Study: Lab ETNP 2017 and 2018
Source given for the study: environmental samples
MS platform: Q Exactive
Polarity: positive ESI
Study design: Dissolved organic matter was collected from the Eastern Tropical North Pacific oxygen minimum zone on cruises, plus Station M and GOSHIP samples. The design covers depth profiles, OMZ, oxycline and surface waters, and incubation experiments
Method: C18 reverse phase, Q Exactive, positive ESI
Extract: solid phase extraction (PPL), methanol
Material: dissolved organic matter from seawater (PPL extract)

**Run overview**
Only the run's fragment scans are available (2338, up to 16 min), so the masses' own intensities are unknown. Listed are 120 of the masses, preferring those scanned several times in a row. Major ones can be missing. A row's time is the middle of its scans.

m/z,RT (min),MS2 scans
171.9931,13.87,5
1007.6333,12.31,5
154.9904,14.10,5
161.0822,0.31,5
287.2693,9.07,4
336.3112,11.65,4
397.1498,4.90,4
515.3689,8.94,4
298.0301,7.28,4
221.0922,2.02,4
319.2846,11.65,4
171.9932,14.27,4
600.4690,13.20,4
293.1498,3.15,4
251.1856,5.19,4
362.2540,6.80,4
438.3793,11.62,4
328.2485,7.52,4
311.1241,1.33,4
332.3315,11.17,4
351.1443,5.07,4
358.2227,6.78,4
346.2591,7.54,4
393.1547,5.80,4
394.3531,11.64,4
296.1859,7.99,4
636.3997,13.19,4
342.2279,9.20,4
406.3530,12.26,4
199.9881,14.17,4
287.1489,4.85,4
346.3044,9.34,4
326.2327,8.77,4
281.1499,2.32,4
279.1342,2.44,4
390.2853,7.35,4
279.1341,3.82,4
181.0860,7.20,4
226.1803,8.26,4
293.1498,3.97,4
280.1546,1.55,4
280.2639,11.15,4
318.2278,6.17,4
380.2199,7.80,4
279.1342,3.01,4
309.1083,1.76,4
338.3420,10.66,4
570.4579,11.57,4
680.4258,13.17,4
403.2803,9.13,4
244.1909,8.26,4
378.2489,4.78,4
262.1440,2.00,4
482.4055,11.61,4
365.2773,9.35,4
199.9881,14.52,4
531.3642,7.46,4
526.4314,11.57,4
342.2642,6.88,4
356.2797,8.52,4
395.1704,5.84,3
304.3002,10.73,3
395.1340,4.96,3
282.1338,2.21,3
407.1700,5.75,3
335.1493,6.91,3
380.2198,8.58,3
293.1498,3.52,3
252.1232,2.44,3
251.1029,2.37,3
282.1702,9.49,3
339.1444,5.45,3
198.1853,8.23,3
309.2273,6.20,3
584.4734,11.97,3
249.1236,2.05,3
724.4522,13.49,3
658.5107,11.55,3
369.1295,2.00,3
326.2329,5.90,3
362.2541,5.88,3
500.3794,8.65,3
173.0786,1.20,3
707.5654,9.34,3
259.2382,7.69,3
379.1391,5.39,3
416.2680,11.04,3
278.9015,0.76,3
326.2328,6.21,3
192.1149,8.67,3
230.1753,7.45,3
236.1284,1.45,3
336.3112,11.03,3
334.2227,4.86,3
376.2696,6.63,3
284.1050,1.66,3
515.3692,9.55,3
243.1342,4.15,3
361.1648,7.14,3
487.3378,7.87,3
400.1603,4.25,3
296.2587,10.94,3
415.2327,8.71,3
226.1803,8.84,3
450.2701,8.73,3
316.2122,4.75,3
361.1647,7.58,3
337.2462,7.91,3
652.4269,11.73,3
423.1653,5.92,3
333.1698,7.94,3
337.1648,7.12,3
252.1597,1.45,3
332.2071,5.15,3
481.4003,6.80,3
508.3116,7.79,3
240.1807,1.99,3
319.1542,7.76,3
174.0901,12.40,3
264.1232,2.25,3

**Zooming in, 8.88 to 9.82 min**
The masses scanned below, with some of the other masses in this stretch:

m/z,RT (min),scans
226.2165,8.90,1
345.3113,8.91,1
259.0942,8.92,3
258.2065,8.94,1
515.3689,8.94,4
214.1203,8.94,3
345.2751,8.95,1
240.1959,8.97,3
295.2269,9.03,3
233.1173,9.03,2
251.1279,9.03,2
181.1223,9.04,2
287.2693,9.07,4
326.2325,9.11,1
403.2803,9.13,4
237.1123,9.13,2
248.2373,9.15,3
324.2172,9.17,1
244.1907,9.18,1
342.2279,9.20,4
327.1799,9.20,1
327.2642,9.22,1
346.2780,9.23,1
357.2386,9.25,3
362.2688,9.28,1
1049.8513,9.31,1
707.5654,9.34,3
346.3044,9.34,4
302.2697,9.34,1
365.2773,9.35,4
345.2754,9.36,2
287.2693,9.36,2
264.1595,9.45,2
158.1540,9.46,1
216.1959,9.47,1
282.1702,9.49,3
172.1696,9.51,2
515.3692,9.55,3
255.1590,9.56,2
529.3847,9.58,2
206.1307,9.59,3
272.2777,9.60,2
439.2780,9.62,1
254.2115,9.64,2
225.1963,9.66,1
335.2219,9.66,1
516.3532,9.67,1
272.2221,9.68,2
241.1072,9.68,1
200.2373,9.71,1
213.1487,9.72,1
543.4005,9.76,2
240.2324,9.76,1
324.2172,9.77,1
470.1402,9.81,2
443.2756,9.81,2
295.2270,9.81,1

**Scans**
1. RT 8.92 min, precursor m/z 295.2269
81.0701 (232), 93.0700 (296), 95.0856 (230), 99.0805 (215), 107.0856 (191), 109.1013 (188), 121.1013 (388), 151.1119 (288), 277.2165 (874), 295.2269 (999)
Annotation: Ion C18H31O3+, likely [M+H]+ of C18H30O3; structure open. Confidence 0.78.
Annotated peaks: 295.2269 C18H31O3+ precursor; 277.2165 C18H29O2+ (loss of H2O); 151.1119 C10H15O+; 121.1013 C9H13+; 109.1013 C8H13+; 107.0856 C8H11+; 99.0805 C6H11O+; 95.0856 C7H11+; 93.0700 C7H9+; 81.0701 C6H9+

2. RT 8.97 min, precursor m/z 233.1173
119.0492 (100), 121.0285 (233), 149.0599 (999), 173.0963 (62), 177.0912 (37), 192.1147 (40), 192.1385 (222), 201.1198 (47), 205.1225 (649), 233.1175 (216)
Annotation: Composition C14H17O3+; not identified further. Confidence 1.00. Likely class: Organooxygen compounds.
Annotated peaks: 233.1175 C14H17O3+ precursor; 205.1225 C13H17O2+ (loss of CO); 173.0963 C12H13O+ (loss of C2H4O2); 149.0599 C9H9O2+ (loss of C5H8O); 121.0285 C7H5O2+; 119.0492 C8H7O+

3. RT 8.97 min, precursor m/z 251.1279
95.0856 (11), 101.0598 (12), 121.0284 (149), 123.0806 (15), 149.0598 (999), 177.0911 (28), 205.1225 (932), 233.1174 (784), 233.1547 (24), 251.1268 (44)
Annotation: Ion C14H19O4+, likely [M+H]+ of C14H18O4; structure open. Confidence 1.00. Likely class: Organooxygen compounds.
Possible structures for C14H18O4 [M+H]+ (probability): 5-(4-ethoxyphenyl)-3-methyl-5-oxopentanoic acid, CCOc1ccc(C(=O)CC(C)CC(=O)O)cc1 (0.22); 6-(4-ethoxyphenyl)-6-oxohexanoic acid, CCOc1ccc(C(=O)CCCCC(=O)O)cc1 (0.17); not listed (0.61)
Annotated peaks: 251.1268 C14H19O4+ precursor; 233.1174 C14H17O3+ (loss of H2O); 205.1225 C13H17O2+ (loss of CH2O2); 149.0598 C9H9O2+; 121.0284 C7H5O2+

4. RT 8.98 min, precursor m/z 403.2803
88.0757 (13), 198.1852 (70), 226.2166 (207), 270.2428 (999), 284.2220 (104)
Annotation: Ion C20H39N2O6+, likely [M+H]+ of C20H38N2O6; structure open. Confidence 0.85.
Possible structures for C20H38N2O6 [M+H]+ (probability): CCCCCCCCCCCC(=O)N(CCO)CCN(CC(=O)O)CC(=O)O (0.28); CCCCCCCCCCCC(=O)NCCN(CCOCC(=O)O)CC(=O)O (0.08); not listed (0.64)
Annotated peaks: 284.2220 C16H30NO3+; 270.2428 C16H32NO2+; 226.2166 C14H28NO+; 198.1852 C12H24NO+

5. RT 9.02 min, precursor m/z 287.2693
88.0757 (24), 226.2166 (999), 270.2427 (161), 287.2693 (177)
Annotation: Ion C16H35N2O2+, likely [M+H]+ of C16H34N2O2; structure open. Confidence 0.99.
Possible structures for C16H34N2O2 [M+H]+ (probability): N-[2-(2-hydroxyethylamino)ethyl]dodecanamide, CCCCCCCCCCCC(=O)NCCNCCO (0.23); not listed (0.77)
Annotated peaks: 287.2693 C16H35N2O2+ precursor; 270.2427 C16H32NO2+ (loss of NH3); 226.2166 C14H28NO+ (loss of C2H7NO)

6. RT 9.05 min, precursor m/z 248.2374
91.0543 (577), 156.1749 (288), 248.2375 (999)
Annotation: Tentatively Benzyl-dimethyl-octylammonium, CCCCCCCC[N+](C)(C)Cc1ccccc1 (C17H30N, [M]+). Confidence 0.64.
Possible structures for C17H30N [M]+ (probability): Benzyl-dimethyl-octylammonium, CCCCCCCC[N+](C)(C)Cc1ccccc1 (0.64); not listed (0.36)
Annotated peaks: 248.2375 C17H30N+ precursor; 156.1749 C10H22N+ (loss of C7H8); 91.0543 C7H7+

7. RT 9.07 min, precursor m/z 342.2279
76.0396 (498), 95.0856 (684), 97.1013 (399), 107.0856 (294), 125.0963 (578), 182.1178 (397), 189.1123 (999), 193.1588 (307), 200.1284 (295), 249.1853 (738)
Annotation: Tentatively the lipid FA 16:2;O2 amide of glycine (C18H31NO5, [M+H]+). Confidence 0.55.
Annotated peaks: 249.1853 C16H25O2+ (loss of C2H7NO3); 200.1284 C10H18NO3+; 193.1588 C13H21O+; 189.1123 C9H17O4+; 182.1178 C10H16NO2+; 125.0963 C8H13O+; 107.0856 C8H11+; 97.1013 C7H13+; 95.0856 C7H11+; 76.0396 C2H6NO2+

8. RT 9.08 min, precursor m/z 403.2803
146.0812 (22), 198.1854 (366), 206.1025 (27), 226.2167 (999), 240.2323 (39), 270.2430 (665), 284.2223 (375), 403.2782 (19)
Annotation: Ion C20H39N2O6+, likely [M+H]+ of C20H38N2O6; structure open. Confidence 0.86.
Possible structures for C20H38N2O6 [M+H]+ (probability): CCCCCCCCCCCC(=O)N(CCO)CCN(CC(=O)O)CC(=O)O (0.28); CCCCCCCCCCCC(=O)NCCN(CCOCC(=O)O)CC(=O)O (0.08); not listed (0.64)
Annotated peaks: 403.2782 C20H39N2O6+ precursor; 284.2223 C16H30NO3+; 270.2430 C16H32NO2+; 226.2167 C14H28NO+; 198.1854 C12H24NO+

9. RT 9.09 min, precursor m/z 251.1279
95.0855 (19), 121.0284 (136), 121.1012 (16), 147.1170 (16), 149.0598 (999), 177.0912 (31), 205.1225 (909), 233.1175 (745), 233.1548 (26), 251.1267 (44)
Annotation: Ion C14H19O4+, likely [M+H]+ of C14H18O4; structure open. Confidence 1.00.
Possible structures for C14H18O4 [M+H]+ (probability): 5-(4-ethoxyphenyl)-3-methyl-5-oxopentanoic acid, CCOc1ccc(C(=O)CC(C)CC(=O)O)cc1 (0.22); 6-(4-ethoxyphenyl)-6-oxohexanoic acid, CCOc1ccc(C(=O)CCCCC(=O)O)cc1 (0.17); not listed (0.61)
Annotated peaks: 251.1267 C14H19O4+ precursor; 233.1175 C14H17O3+ (loss of H2O); 205.1225 C13H17O2+ (loss of CH2O2); 149.0598 C9H9O2+; 121.0284 C7H5O2+

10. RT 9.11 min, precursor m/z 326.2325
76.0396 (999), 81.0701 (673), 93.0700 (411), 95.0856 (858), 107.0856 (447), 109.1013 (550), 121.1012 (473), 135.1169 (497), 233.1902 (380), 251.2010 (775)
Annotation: Composition C18H32NO4+; not identified further. Confidence 0.99.
Annotated peaks: 251.2010 C16H27O2+ (loss of C2H5NO2); 233.1902 C16H25O+ (loss of C2H7NO3); 135.1169 C10H15+; 121.1012 C9H13+; 109.1013 C8H13+; 107.0856 C8H11+; 95.0856 C7H11+; 93.0700 C7H9+; 81.0701 C6H9+; 76.0396 C2H6NO2+

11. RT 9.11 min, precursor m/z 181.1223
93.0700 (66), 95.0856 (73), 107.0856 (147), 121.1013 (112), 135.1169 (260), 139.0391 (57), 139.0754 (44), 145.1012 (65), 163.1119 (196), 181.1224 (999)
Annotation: Dihydroactinidiolide, C11H16O2, [M+H]+, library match (level 2). SMILES CC1(C)CCCC2(C)OC(=O)C=C12.
Annotated peaks: 181.1224 C11H17O2+ precursor; 163.1119 C11H15O+ (loss of H2O); 145.1012 C11H13+ (loss of 2 H2O); 139.0754 C8H11O2+ (loss of C3H6); 135.1169 C10H15+ (loss of CH2O2); 121.1013 C9H13+ (loss of C2H4O2); 107.0856 C8H11+ (loss of C3H6O2); 95.0856 C7H11+ (loss of C4H6O2); 93.0700 C7H9+ (loss of C4H8O2)

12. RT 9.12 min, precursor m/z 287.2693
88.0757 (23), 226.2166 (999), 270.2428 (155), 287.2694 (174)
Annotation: Ion C16H35N2O2+, likely [M+H]+ of C16H34N2O2; structure open. Confidence 0.99.
Possible structures for C16H34N2O2 [M+H]+ (probability): N-[2-(2-hydroxyethylamino)ethyl]dodecanamide, CCCCCCCCCCCC(=O)NCCNCCO (0.23); not listed (0.77)
Annotated peaks: 287.2694 C16H35N2O2+ precursor; 270.2428 C16H32NO2+ (loss of NH3); 226.2166 C14H28NO+ (loss of C2H7NO)

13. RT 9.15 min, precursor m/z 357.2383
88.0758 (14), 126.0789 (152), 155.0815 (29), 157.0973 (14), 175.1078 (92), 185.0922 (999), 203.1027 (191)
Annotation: Ion C18H33N2O5+, likely [M+H]+ of C18H32N2O5; structure open. Confidence 0.73.
Annotated peaks: 203.1027 C8H15N2O4+; 185.0922 C8H13N2O3+; 175.1078 C7H15N2O3+

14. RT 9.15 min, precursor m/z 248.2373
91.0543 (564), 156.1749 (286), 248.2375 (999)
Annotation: Tentatively Benzyl-dimethyl-octylammonium, CCCCCCCC[N+](C)(C)Cc1ccccc1 (C17H30N, [M]+). Confidence 0.64.
Possible structures for C17H30N [M]+ (probability): Benzyl-dimethyl-octylammonium, CCCCCCCC[N+](C)(C)Cc1ccccc1 (0.64); not listed (0.36)
Annotated peaks: 248.2375 C17H30N+ precursor; 156.1749 C10H22N+ (loss of C7H8); 91.0543 C7H7+

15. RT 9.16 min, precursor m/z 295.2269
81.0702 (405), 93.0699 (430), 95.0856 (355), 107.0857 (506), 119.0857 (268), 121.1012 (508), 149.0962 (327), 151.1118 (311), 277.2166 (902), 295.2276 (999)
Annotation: Composition C18H31O3+; not identified further. Confidence 1.00.
Annotated peaks: 295.2276 C18H31O3+ precursor; 277.2166 C18H29O2+ (loss of H2O); 151.1118 C10H15O+; 149.0962 C10H13O+; 121.1012 C9H13+; 119.0857 C9H11+; 107.0857 C8H11+; 95.0856 C7H11+; 93.0699 C7H9+; 81.0702 C6H9+

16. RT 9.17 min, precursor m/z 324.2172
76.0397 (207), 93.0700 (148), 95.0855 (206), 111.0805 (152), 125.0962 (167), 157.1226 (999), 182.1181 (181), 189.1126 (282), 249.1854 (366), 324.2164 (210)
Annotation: Appears at about the same time as scan 7, and the two masses fit one molecule, C18H31NO5, as [M+H]+ there and [M+H-H2O]+ here. That would make the ion C18H30NO4+.
Annotated peaks: 324.2164 C18H30NO4+ precursor; 249.1854 C16H25O2+ (loss of C2H5NO2); 189.1126 C9H17O4+; 182.1181 C10H16NO2+; 157.1226 C9H17O2+; 125.0962 C8H13O+; 111.0805 C7H11O+; 95.0855 C7H11+; 93.0700 C7H9+; 76.0397 C2H6NO2+

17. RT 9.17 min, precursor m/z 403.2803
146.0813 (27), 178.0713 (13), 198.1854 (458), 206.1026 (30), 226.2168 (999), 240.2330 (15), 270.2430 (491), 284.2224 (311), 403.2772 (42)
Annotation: Ion C20H39N2O6+, likely [M+H]+ of C20H38N2O6; structure open. Confidence 0.85.
Possible structures for C20H38N2O6 [M+H]+ (probability): CCCCCCCCCCCC(=O)N(CCO)CCN(CC(=O)O)CC(=O)O (0.28); CCCCCCCCCCCC(=O)NCCN(CCOCC(=O)O)CC(=O)O (0.08); not listed (0.64)
Annotated peaks: 403.2772 C20H39N2O6+ precursor; 284.2224 C16H30NO3+; 270.2430 C16H32NO2+; 226.2168 C14H28NO+; 198.1854 C12H24NO+

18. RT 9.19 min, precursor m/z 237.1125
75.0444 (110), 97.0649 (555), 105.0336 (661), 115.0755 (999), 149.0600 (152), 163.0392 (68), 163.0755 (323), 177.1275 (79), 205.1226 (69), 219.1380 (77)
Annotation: Ion C13H17O4+, likely [M+H]+ of C13H16O4; structure open. Confidence 0.94.
Annotated peaks: 163.0755 C10H11O2+ (loss of C3H6O2); 163.0392 C9H7O3+ (loss of C4H10O); 149.0600 C9H9O2+ (loss of C4H8O2); 115.0755 C6H11O2+; 105.0336 C7H5O+; 97.0649 C6H9O+; 75.0444 C3H7O2+

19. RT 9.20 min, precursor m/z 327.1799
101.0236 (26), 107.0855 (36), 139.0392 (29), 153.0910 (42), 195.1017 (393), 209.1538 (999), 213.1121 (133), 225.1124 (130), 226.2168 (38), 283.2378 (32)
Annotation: Ion C17H27O6+, likely [M+H]+ of C17H26O6; structure open. Confidence 0.80.
Annotated peaks: 225.1124 C12H17O4+; 213.1121 C11H17O4+; 209.1538 C13H21O2+; 195.1017 C11H15O3+; 153.0910 C9H13O2+

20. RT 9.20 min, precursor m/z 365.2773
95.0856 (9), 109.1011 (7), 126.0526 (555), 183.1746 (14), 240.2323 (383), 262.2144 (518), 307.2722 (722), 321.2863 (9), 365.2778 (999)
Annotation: Lauramidopropyl betaine, CCCCCCCCCCCC(=O)NCCC[N+](C)(C)CC(=O)[O-] or a close isomer (C19H38N2O3, [M+Na]+). Confidence 0.94.
Annotated peaks: 365.2778 C19H38N2NaO3+ precursor; 307.2722 C17H36N2NaO+ (loss of C2H2O2); 262.2144 C15H29NNaO+; 240.2323 C15H30NO+; 126.0526 C4H9NNaO2+

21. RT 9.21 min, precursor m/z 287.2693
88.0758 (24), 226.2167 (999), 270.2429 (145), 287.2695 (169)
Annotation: Ion C16H35N2O2+, likely [M+H]+ of C16H34N2O2; structure open. Confidence 0.99.
Possible structures for C16H34N2O2 [M+H]+ (probability): N-[2-(2-hydroxyethylamino)ethyl]dodecanamide, CCCCCCCCCCCC(=O)NCCNCCO (0.23); not listed (0.77)
Annotated peaks: 287.2695 C16H35N2O2+ precursor; 270.2429 C16H32NO2+ (loss of NH3); 226.2167 C14H28NO+ (loss of C2H7NO)

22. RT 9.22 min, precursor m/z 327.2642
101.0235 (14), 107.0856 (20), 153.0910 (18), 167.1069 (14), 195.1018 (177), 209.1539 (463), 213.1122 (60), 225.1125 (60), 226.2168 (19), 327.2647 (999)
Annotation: Tentative formulas, best first: C18H35N2O3+ 0.20. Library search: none.

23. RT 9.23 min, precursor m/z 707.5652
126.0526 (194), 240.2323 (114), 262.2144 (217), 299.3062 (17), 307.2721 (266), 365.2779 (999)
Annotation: Appears at about the same time as scan 20, and together they fit one molecule, C19H38N2O3, as [M+Na]+ there and [2M+Na]+ here. That would make the ion C38H76N4NaO6+.
Annotated peaks: 365.2779 C19H38N2NaO3+; 307.2721 C17H36N2NaO+; 262.2144 C15H29NNaO+; 240.2323 C15H30NO+; 126.0526 C4H9NNaO2+

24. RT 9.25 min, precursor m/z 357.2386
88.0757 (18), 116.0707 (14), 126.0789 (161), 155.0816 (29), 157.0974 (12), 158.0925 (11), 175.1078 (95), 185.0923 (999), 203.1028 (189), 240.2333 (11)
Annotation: Ion C18H33N2O5+, likely [M+H]+ of C18H32N2O5; structure open. Confidence 0.73.
Annotated peaks: 203.1028 C8H15N2O4+; 185.0923 C8H13N2O3+; 175.1078 C7H15N2O3+

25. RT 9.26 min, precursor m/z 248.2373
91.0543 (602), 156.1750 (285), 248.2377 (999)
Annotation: Tentatively Benzyl-dimethyl-octylammonium, CCCCCCCC[N+](C)(C)Cc1ccccc1 (C17H30N, [M]+). Confidence 0.64.
Possible structures for C17H30N [M]+ (probability): Benzyl-dimethyl-octylammonium, CCCCCCCC[N+](C)(C)Cc1ccccc1 (0.64); not listed (0.36)
Annotated peaks: 248.2377 C17H30N+ precursor; 156.1750 C10H22N+ (loss of C7H8); 91.0543 C7H7+

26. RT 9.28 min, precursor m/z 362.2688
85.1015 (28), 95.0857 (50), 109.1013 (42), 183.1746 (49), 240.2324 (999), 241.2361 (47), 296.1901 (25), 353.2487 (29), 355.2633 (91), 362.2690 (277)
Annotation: Tentative formulas, best first: C22H36NO3+ 0.75. If right, neutral C22H35NO3, [M+H]+. If C22H36NO3+: assigned product ions: 240.2324 C15H30NO+, 183.1746 C12H23O+, 109.1013 C8H13+, 95.0857 C7H11+. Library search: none.

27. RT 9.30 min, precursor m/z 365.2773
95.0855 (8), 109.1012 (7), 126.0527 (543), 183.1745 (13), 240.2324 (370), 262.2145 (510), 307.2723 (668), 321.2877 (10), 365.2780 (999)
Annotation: Lauramidopropyl betaine, CCCCCCCCCCCC(=O)NCCC[N+](C)(C)CC(=O)[O-] or a close isomer (C19H38N2O3, [M+Na]+). Confidence 0.94.
Annotated peaks: 365.2780 C19H38N2NaO3+ precursor; 307.2723 C17H36N2NaO+ (loss of C2H2O2); 262.2145 C15H29NNaO+; 240.2324 C15H30NO+; 126.0527 C4H9NNaO2+

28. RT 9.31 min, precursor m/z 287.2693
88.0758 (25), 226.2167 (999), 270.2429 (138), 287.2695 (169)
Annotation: Ion C16H35N2O2+, likely [M+H]+ of C16H34N2O2; structure open. Confidence 0.99.
Possible structures for C16H34N2O2 [M+H]+ (probability): N-[2-(2-hydroxyethylamino)ethyl]dodecanamide, CCCCCCCCCCCC(=O)NCCNCCO (0.23); not listed (0.77)
Annotated peaks: 287.2695 C16H35N2O2+ precursor; 270.2429 C16H32NO2+ (loss of NH3); 226.2167 C14H28NO+ (loss of C2H7NO)

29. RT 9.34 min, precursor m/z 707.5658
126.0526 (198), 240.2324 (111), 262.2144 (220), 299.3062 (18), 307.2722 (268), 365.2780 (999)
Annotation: Elutes with scan 20, and together they fit one molecule, C19H38N2O3, as [M+Na]+ there and [2M+Na]+ here. So this ion is probably C38H76N4NaO6+.
Annotated peaks: 365.2780 C19H38N2NaO3+; 307.2722 C17H36N2NaO+; 262.2144 C15H29NNaO+; 240.2324 C15H30NO+; 126.0526 C4H9NNaO2+

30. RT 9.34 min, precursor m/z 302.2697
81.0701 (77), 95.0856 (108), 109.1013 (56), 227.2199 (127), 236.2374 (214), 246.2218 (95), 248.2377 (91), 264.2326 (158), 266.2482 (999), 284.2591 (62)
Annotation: Ion C17H36NO3+, likely [M+H]+ of C17H35NO3; structure open. Confidence 0.95.
Annotated peaks: 284.2591 C17H34NO2+ (loss of H2O); 266.2482 C17H32NO+ (loss of 2 H2O); 248.2377 C17H30N+ (loss of 3 H2O); 236.2374 C16H30N+; 109.1013 C8H13+; 95.0856 C7H11+; 81.0701 C6H9+

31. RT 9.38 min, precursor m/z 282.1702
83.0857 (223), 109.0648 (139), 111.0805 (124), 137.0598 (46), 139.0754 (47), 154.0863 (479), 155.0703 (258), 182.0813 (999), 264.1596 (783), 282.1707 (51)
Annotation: Ion C15H24NO4+, likely [M+H]+ of C15H23NO4; structure open. Confidence 0.93.
Annotated peaks: 282.1707 C15H24NO4+ precursor; 264.1596 C15H22NO3+ (loss of H2O); 182.0813 C9H12NO3+; 155.0703 C8H11O3+; 154.0863 C8H12NO2+; 139.0754 C8H11O2+; 137.0598 C8H9O2+; 111.0805 C7H11O+; 109.0648 C7H9O+; 83.0857 C6H11+

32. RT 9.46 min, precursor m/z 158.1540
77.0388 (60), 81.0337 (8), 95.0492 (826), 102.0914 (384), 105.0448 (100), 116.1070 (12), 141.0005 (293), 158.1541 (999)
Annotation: Ion C9H20NO+, likely [M+H]+ of C9H19NO; structure open.

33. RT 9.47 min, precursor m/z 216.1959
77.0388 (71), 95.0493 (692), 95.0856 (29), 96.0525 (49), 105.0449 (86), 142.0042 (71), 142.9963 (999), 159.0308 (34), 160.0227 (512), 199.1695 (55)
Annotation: Tentative composition C12H26NO2+. Much of the strong signal is not assigned to this ion.

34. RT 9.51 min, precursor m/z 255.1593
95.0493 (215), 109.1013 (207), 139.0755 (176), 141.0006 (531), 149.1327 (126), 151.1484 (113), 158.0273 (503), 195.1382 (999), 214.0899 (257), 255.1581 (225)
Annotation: Ion C14H23O4+, likely [M+H]+ of C14H22O4; structure open. Confidence 0.88.
Annotated peaks: 255.1581 C14H23O4+ precursor; 195.1382 C12H19O2+ (loss of C2H4O2); 151.1484 C11H19+; 149.1327 C11H17+; 139.0755 C8H11O2+; 109.1013 C8H13+; 95.0493 C6H7O+

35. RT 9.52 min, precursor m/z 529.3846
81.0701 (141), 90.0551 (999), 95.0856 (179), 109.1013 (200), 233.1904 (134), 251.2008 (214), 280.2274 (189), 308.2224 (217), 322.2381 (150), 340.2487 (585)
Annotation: Tentative composition C28H53N2O7+. Confidence 0.79.
Annotated peaks: 340.2487 C19H34NO4+; 322.2381 C19H32NO3+; 308.2224 C18H30NO3+; 280.2274 C17H30NO2+; 251.2008 C16H27O2+; 233.1904 C16H25O+; 109.1013 C8H13+; 95.0856 C7H11+; 90.0551 C3H8NO2+; 81.0701 C6H9+

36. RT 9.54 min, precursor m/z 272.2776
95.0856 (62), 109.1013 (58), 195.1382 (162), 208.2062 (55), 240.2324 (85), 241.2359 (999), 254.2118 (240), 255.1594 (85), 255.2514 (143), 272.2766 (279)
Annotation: Losses from the precursor: NH3 to 255.2514, CH5N to 241.2359. Formula: undetermined. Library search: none.

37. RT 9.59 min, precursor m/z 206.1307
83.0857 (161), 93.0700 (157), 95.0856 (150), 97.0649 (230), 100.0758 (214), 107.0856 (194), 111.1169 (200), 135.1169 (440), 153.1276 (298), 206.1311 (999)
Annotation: Tentative composition C10H21ClNO+. Confidence 0.80.
Annotated peaks: 206.1311 C10H21ClNO+ precursor; 111.1169 C8H15+ (loss of C2H6ClNO); 107.0856 C8H11+; 100.0758 C5H10NO+; 97.0649 C6H9O+; 95.0856 C7H11+; 93.0700 C7H9+; 83.0857 C6H11+

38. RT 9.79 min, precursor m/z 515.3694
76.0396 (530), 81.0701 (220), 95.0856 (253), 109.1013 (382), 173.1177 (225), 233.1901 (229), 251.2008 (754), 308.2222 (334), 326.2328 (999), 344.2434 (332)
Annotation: Ion C27H51N2O7+, likely [M+NH4]+ of C27H47NO7; structure open. Confidence 0.87. Likely class: Carboxylic acids and derivatives.
Annotated peaks: 344.2434 C18H34NO5+; 326.2328 C18H32NO4+; 308.2222 C18H30NO3+; 251.2008 C16H27O2+; 233.1901 C16H25O+; 173.1177 C9H17O3+; 109.1013 C8H13+; 95.0856 C7H11+; 81.0701 C6H9+; 76.0396 C2H6NO2+

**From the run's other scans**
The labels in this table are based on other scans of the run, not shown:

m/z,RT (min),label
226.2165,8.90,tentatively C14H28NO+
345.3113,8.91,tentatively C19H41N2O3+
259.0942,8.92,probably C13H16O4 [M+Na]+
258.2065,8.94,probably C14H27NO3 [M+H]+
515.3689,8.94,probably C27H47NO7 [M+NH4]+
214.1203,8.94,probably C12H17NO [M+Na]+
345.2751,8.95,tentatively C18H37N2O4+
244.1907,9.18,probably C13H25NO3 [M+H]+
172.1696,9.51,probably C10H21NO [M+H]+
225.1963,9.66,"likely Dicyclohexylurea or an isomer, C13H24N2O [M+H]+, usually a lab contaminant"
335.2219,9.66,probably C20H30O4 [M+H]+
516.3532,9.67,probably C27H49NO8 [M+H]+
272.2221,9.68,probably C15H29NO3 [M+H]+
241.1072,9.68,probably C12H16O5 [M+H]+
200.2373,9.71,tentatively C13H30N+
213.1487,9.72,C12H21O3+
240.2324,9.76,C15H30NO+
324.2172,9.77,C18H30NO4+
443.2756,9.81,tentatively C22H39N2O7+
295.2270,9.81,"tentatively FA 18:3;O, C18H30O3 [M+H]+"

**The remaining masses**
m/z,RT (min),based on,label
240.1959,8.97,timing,probably [M+H-H2O]+ of the molecule that gives 258.2065 (C14H27NO3)
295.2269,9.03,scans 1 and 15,probably C18H30O3 [M+H]+
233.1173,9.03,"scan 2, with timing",probably [M+H-H2O]+ of the molecule that gives 251.1279 (C14H18O4)
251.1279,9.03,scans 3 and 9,probably C14H18O4 [M+H]+
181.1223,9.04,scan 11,"putatively Dihydroactinidiolide, C11H16O2 [M+H]+"
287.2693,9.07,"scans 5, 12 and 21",probably C16H34N2O2 [M+H]+
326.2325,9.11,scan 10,C18H32NO4+
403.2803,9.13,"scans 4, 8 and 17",probably C20H38N2O6 [M+H]+
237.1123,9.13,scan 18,probably C13H16O4 [M+H]+
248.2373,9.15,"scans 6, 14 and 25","tentatively Benzyl-dimethyl-octylammonium, C17H30N [M]+, usually a lab contaminant"
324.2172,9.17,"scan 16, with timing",probably [M+H-H2O]+ of the molecule that gives 342.2279 (tentatively FA 16:2;O2 amide of glycine)
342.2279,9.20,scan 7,"tentatively FA 16:2;O2 amide of glycine, C18H31NO5 [M+H]+"
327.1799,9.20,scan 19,probably C17H26O6 [M+H]+
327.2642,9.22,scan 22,unlabelled
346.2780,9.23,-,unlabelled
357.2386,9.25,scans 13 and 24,probably C18H32N2O5 [M+H]+
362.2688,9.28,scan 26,unlabelled
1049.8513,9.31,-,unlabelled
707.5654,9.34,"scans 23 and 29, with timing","probably [2M+Na]+ of the molecule that gives 365.2773 (Lauramidopropyl betaine or an isomer), usually a lab contaminant"
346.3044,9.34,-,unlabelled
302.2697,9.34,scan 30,probably C17H35NO3 [M+H]+
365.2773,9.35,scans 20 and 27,"Lauramidopropyl betaine or an isomer, C19H38N2O3 [M+Na]+, usually a lab contaminant"
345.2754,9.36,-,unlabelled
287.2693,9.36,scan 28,probably C16H34N2O2 [M+H]+
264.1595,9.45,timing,probably [M+H-H2O]+ of the molecule that gives 282.1702 (C15H23NO4)
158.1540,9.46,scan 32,probably C9H19NO [M+H]+
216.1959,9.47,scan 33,tentatively C12H26NO2+ (the spectrum may be mixed)
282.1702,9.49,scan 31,probably C15H23NO4 [M+H]+
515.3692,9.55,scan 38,probably C27H47NO7 [M+NH4]+
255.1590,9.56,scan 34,probably C14H22O4 [M+H]+
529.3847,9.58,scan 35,tentatively C28H53N2O7+
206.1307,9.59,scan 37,tentatively C10H21ClNO+
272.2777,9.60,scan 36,unlabelled
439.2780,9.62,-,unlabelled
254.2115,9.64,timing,probably [M+H-H2O]+ of the molecule that gives 272.2221 (C15H29NO3)
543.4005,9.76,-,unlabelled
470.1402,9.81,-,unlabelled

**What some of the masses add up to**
- At 8.94 min, 2 masses probably come from one molecule, C14H27NO3: 258.2065 [M+H]+ and 240.1959 [M+H-H2O]+.
- At 9.03 min, 2 masses probably come from one molecule, C14H18O4: 251.1279 [M+H]+ and 233.1173 [M+H-H2O]+.
- At 9.20 min, 2 masses probably come from one molecule, tentatively FA 16:2;O2 amide of glycine (C18H31NO5): 342.2279 [M+H]+ and 324.2172 [M+H-H2O]+.
- At 9.35 min, 2 masses probably come from one molecule, Lauramidopropyl betaine or an isomer (C19H38N2O3), usually a lab contaminant: 365.2773 [M+Na]+ and 707.5654 [2M+Na]+.
- At 9.49 min, 2 masses probably come from one molecule, C15H23NO4: 282.1702 [M+H]+ and 264.1595 [M+H-H2O]+.
- At 9.68 min, 2 masses probably come from one molecule, C15H29NO3: 272.2221 [M+H]+ and 254.2115 [M+H-H2O]+.